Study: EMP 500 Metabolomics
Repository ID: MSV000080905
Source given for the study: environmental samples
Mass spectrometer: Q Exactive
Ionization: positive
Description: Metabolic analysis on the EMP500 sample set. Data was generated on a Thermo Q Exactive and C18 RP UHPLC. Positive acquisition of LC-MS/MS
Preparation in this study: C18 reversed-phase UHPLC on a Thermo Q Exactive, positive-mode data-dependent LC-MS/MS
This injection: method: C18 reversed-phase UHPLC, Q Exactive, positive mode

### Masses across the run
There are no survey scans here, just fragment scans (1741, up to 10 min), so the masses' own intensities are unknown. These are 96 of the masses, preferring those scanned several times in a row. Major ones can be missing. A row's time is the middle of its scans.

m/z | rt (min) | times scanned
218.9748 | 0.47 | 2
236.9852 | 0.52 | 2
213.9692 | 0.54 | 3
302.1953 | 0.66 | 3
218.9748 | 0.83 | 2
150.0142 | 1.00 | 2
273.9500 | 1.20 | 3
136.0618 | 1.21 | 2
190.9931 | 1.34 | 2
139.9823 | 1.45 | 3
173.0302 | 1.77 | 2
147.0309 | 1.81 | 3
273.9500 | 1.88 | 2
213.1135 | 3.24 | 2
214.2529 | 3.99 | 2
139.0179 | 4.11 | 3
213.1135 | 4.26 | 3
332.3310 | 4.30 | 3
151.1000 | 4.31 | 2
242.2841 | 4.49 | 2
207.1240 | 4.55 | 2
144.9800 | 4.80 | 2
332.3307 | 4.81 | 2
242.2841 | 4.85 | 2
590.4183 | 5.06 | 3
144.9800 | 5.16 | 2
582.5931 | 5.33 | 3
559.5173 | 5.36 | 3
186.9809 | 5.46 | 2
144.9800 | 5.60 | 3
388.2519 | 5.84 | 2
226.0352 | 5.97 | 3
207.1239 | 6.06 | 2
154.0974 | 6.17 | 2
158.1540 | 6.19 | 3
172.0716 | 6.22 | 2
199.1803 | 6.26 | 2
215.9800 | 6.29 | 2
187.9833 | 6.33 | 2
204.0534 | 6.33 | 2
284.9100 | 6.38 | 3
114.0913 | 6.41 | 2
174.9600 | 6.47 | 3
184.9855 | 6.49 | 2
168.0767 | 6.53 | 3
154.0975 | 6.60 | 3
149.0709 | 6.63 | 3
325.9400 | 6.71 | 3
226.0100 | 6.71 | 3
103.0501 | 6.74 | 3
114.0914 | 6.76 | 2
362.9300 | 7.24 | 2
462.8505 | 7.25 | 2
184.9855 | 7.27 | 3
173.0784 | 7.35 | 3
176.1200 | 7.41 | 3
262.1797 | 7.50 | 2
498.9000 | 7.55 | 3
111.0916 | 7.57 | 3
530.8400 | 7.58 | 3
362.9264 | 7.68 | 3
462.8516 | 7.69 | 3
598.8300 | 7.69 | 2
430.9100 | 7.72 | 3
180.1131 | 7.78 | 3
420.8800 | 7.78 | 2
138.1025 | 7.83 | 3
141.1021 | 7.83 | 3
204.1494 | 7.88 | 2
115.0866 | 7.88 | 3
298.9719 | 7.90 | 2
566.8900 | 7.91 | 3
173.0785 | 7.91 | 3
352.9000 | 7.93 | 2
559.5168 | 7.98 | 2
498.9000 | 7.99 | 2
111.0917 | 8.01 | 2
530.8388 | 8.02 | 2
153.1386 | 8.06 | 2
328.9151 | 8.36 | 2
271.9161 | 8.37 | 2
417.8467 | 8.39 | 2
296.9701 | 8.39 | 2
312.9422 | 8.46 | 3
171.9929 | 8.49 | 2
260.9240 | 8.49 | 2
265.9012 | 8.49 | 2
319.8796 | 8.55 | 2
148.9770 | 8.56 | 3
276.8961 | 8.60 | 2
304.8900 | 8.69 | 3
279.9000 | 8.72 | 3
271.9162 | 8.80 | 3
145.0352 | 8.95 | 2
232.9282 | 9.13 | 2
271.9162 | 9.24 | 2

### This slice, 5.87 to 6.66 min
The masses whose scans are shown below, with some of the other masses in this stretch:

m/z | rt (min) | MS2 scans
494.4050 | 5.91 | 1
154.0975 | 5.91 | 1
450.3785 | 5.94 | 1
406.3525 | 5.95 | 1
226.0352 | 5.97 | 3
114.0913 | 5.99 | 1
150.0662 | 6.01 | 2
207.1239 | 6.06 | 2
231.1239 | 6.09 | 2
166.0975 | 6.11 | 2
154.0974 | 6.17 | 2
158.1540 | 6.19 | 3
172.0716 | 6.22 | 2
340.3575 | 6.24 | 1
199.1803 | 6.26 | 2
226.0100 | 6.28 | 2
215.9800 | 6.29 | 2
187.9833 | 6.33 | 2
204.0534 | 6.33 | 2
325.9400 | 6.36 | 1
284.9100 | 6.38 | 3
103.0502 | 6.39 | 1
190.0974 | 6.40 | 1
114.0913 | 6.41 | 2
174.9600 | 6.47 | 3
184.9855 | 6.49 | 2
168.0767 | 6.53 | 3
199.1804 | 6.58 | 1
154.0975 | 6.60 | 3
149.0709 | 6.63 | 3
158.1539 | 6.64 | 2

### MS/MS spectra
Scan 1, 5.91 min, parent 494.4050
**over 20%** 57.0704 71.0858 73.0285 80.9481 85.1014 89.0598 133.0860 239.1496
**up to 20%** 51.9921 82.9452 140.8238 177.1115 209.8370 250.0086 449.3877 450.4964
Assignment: Likely formula C26H52O7 ([M+NH4]+, ion C26H56NO7+). Likely class: Carboxylic acids and derivatives.
Structure candidates for C26H52O7 [M+NH4]+, most likely first:
CCCCCCCCCCCCCCCOCCOCCOCCOCCOCCOC=O (in silico): 0.09
CCCCCCCCCCCCCCCC(=O)OCCOCCOCCOCCOCCO: 0.05
something else: 0.86
Peak assignments:
m/z 57.0704 C4H9+
m/z 71.0858 C5H11+
m/z 73.0285 C3H5O2+
m/z 85.1014 C6H13+
m/z 239.1496 C10H23O6+

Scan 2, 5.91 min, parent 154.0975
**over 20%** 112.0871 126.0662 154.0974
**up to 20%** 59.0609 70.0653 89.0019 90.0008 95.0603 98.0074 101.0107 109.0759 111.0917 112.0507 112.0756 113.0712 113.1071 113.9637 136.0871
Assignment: Likely formula C7H11N3O ([M+H]+, ion C7H12N3O+).
Structure candidates for C7H11N3O [M+H]+, most likely first:
N-Acetylhistamine, CC(=O)NCCc1c[nH]cn1: 0.23
something else: 0.77
Peak assignments:
m/z 59.0609 C2H7N2+ (loss of C5H5NO)
m/z 70.0653 C4H8N+ (loss of C3H4N2O)
m/z 95.0603 C5H7N2+ (loss of C2H5NO)
m/z 109.0759 C6H9N2+ (loss of CH3NO)
m/z 111.0917 C6H11N2+ (loss of HNCO)
m/z 112.0507 C4H6N3O+ (loss of C3H6)
m/z 112.0756 C6H10NO+ (loss of CH2N2)
m/z 112.0871 C5H10N3+ (loss of C2H2O)
m/z 113.0712 C5H9N2O+ (loss of C2H3N)
m/z 126.0662 C5H8N3O+ (loss of C2H4)
m/z 136.0871 C7H10N3+ (loss of H2O)
m/z 154.0974 precursor

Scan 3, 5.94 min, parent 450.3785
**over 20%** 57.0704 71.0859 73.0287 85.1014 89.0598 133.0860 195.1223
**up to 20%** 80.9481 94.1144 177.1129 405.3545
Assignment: Likely formula C24H48O6 ([M+NH4]+, ion C24H52NO6+). Likely class: Carboxylic acids and derivatives.
Structure candidates for C24H48O6 [M+NH4]+, most likely first:
CCCCCCCCCCCCCCCOCCOCCOCCOCCOC=O (in silico): 0.20
something else: 0.80
Peak assignments:
m/z 57.0704 C4H9+
m/z 71.0859 C5H11+
m/z 73.0287 C3H5O2+
m/z 85.1014 C6H13+
m/z 195.1223 C8H19O5+

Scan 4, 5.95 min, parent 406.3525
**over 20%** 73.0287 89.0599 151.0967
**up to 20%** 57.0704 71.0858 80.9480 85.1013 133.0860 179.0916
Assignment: Likely formula C22H44O5 ([M+NH4]+, ion C22H48NO5+).
Structure candidates for C22H44O5 [M+NH4]+, most likely first:
CCCCCCCCCCCCCCCOCCOCCOCCOC=O (in silico): 0.16
something else: 0.84
Peak assignments:
m/z 57.0704 C4H9+
m/z 71.0858 C5H11+
m/z 73.0287 C3H5O2+
m/z 85.1013 C6H13+
m/z 151.0967 C6H15O4+
m/z 179.0916 C7H15O5+

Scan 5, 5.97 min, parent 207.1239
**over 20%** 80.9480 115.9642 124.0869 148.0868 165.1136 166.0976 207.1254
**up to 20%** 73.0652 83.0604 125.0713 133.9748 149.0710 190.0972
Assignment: Composition C10H15N4O+; not identified further.
Peak assignments:
m/z 73.0652 C4H9O+
m/z 83.0604 C4H7N2+
m/z 124.0869 C6H10N3+ (loss of C4H5NO)
m/z 125.0713 C6H9N2O+ (loss of C4H6N2)
m/z 148.0868 C8H10N3+ (loss of C2H5NO)
m/z 149.0710 C8H9N2O+ (loss of C2H6N2)
m/z 165.1136 C8H13N4+ (loss of C2H2O)
m/z 166.0976 C8H12N3O+ (loss of C2H3N)
m/z 190.0972 C10H12N3O+ (loss of NH3)
m/z 207.1254 precursor

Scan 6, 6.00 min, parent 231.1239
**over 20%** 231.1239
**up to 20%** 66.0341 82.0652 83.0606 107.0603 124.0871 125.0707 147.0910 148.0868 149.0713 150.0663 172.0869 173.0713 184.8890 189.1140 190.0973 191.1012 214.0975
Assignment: Composition C12H15N4O+; not identified further.
Peak assignments:
m/z 66.0341 C4H4N+
m/z 82.0652 C5H8N+
m/z 83.0606 C4H7N2+
m/z 107.0603 C6H7N2+
m/z 124.0871 C6H10N3+
m/z 125.0707 C6H9N2O+
m/z 147.0910 C9H11N2+ (loss of C3H4N2O)
m/z 148.0868 C8H10N3+ (loss of C4H5NO)
m/z 149.0713 C8H9N2O+ (loss of C4H6N2)
m/z 150.0663 C7H8N3O+ (loss of C5H7N)
m/z 172.0869 C10H10N3+ (loss of C2H5NO)
m/z 173.0713 C10H9N2O+ (loss of C2H6N2)
m/z 189.1140 C10H13N4+ (loss of C2H2O)
m/z 190.0973 C10H12N3O+ (loss of C2H3N)
m/z 214.0975 C12H12N3O+ (loss of NH3)
m/z 231.1239 precursor

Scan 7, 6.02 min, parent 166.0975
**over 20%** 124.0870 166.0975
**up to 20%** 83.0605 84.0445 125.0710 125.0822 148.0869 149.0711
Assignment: Composition C8H12N3O+; not identified further.
Peak assignments:
m/z 83.0605 C4H7N2+ (loss of C4H5NO)
m/z 84.0445 C4H6NO+ (loss of C4H6N2)
m/z 124.0870 C6H10N3+ (loss of C2H2O)
m/z 125.0710 C6H9N2O+ (loss of C2H3N)
m/z 148.0869 C8H10N3+ (loss of H2O)
m/z 149.0711 C8H9N2O+ (loss of NH3)
m/z 166.0975 precursor

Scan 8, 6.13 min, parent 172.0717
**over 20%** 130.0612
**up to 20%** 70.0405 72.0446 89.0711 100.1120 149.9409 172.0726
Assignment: Likely formula C6H9N3O3 ([M+H]+, ion C6H10N3O3+).
Structure candidates for C6H9N3O3 [M+H]+, most likely first:
1-[2-(nitromethylidene)imidazolidin-1-yl]ethanone, CC(=O)N1CCNC1=C[N+](=O)[O-]: 0.11
something else: 0.89
Peak assignments:
m/z 72.0446 C3H6NO+
m/z 89.0711 C3H9N2O+ (loss of C3HNO2)
m/z 130.0612 C4H8N3O2+ (loss of C2H2O)
m/z 172.0726 precursor

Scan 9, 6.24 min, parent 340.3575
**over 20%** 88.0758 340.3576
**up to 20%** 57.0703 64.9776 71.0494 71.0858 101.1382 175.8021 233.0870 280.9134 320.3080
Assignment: Likely formula C22H45NO ([M+H]+, ion C22H46NO+).
Structure candidates for C22H45NO [M+H]+, most likely first:
N-octadecylbutanamide, CCCCCCCCCCCCCCCCCCNC(=O)CCC: 0.47
2-methyl-N-octadecylpropanamide, CCCCCCCCCCCCCCCCCCNC(=O)C(C)C: 0.04
something else: 0.49
Peak assignments:
m/z 57.0703 C4H9+
m/z 71.0494 C4H7O+
m/z 71.0858 C5H11+
m/z 88.0758 C4H10NO+
m/z 340.3576 precursor

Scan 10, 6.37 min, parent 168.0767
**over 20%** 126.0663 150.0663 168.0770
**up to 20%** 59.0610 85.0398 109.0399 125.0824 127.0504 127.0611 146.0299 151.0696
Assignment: Likely formula C7H9N3O2 ([M+H]+, ion C7H10N3O2+).
Structure candidates for C7H9N3O2 [M+H]+, most likely first:
N-(6-methoxypyrimidin-4-yl)acetamide, COc1cc(NC(C)=O)ncn1: 0.06
CC(=O)c1c(N)nc(C)[nH]c1=O (in silico): 0.04
N-(2-methyl-6-oxo-1H-pyrimidin-4-yl)acetamide, CC(=O)Nc1cc(=O)[nH]c(C)n1 (in silico): 0.03
something else: 0.87
Peak assignments:
m/z 59.0610 C2H7N2+
m/z 126.0663 C5H8N3O+ (loss of C2H2O)
m/z 127.0504 C5H7N2O2+ (loss of C2H3N)
m/z 150.0663 C7H8N3O+ (loss of H2O)
m/z 168.0770 precursor

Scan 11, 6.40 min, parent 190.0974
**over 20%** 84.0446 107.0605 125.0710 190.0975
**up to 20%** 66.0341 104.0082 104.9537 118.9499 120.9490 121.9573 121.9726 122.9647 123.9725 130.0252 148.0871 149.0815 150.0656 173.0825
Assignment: Likely formula C10H11N3O ([M+H]+, ion C10H12N3O+).
Structure candidates for C10H11N3O [M+H]+, most likely first:
Cc1cc(C)n2c(=O)cc(C)nc2n1 (in silico): 0.20
something else: 0.80
Peak assignments:
m/z 66.0341 C4H4N+
m/z 84.0446 C4H6NO+
m/z 107.0605 C6H7N2+ (loss of C4H5NO)
m/z 125.0710 C6H9N2O+ (loss of C4H3N)
m/z 148.0871 C8H10N3+ (loss of C2H2O)
m/z 150.0656 C7H8N3O+ (loss of C3H4)
m/z 190.0975 precursor

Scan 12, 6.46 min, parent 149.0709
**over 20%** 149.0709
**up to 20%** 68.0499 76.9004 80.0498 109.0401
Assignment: Likely formula C8H8N2O ([M+H]+, ion C8H9N2O+).
Structure candidates for C8H8N2O [M+H]+, most likely first:
5-pyrrol-1-yl-1,3-dihydropyrrol-2-one, O=C1CC=C(n2cccc2)N1: 0.14
Cc1cnc2n1CC=CC2=O (in silico): 0.07
Cc1cnc2n1C=CCC2=O (in silico): 0.03
something else: 0.76
Peak assignments:
m/z 68.0499 C4H6N+ (loss of C4H3NO)
m/z 80.0498 C5H6N+ (loss of C3H3NO)
m/z 109.0401 C5H5N2O+ (loss of C3H4)
m/z 149.0709 precursor

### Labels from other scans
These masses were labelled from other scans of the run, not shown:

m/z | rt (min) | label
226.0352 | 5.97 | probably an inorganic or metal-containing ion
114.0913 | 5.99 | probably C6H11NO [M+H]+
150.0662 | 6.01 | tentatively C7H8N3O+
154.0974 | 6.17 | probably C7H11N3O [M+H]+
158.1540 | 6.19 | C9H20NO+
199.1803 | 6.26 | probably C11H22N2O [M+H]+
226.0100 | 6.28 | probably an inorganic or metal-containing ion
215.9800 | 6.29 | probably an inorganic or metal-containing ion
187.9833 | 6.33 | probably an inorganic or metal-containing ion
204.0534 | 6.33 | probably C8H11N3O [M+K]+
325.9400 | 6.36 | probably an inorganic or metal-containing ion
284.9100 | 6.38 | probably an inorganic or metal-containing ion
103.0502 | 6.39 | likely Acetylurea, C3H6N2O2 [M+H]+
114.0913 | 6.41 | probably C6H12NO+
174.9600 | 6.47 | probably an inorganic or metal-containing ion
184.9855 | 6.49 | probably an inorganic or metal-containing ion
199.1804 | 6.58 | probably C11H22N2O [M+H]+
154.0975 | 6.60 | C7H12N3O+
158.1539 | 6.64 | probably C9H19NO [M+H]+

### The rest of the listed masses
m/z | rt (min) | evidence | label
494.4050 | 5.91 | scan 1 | probably C26H52O7 [M+NH4]+
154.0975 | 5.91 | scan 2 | probably C7H11N3O [M+H]+
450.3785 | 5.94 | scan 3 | probably C24H48O6 [M+NH4]+
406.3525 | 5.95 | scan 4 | probably C22H44O5 [M+NH4]+
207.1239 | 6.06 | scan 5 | C10H15N4O+
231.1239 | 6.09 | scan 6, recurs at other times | C12H15N4O+ (perhaps background, or a peak's tail)
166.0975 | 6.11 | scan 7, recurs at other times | C8H12N3O+ (perhaps background, or a peak's tail)
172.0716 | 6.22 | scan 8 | probably C6H9N3O3 [M+H]+
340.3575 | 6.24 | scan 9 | probably C22H45NO [M+H]+
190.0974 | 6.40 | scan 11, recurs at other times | probably C10H11N3O [M+H]+ (perhaps background, or a peak's tail)
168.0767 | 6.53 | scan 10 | probably C7H9N3O2 [M+H]+
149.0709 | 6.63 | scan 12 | probably C8H8N2O [M+H]+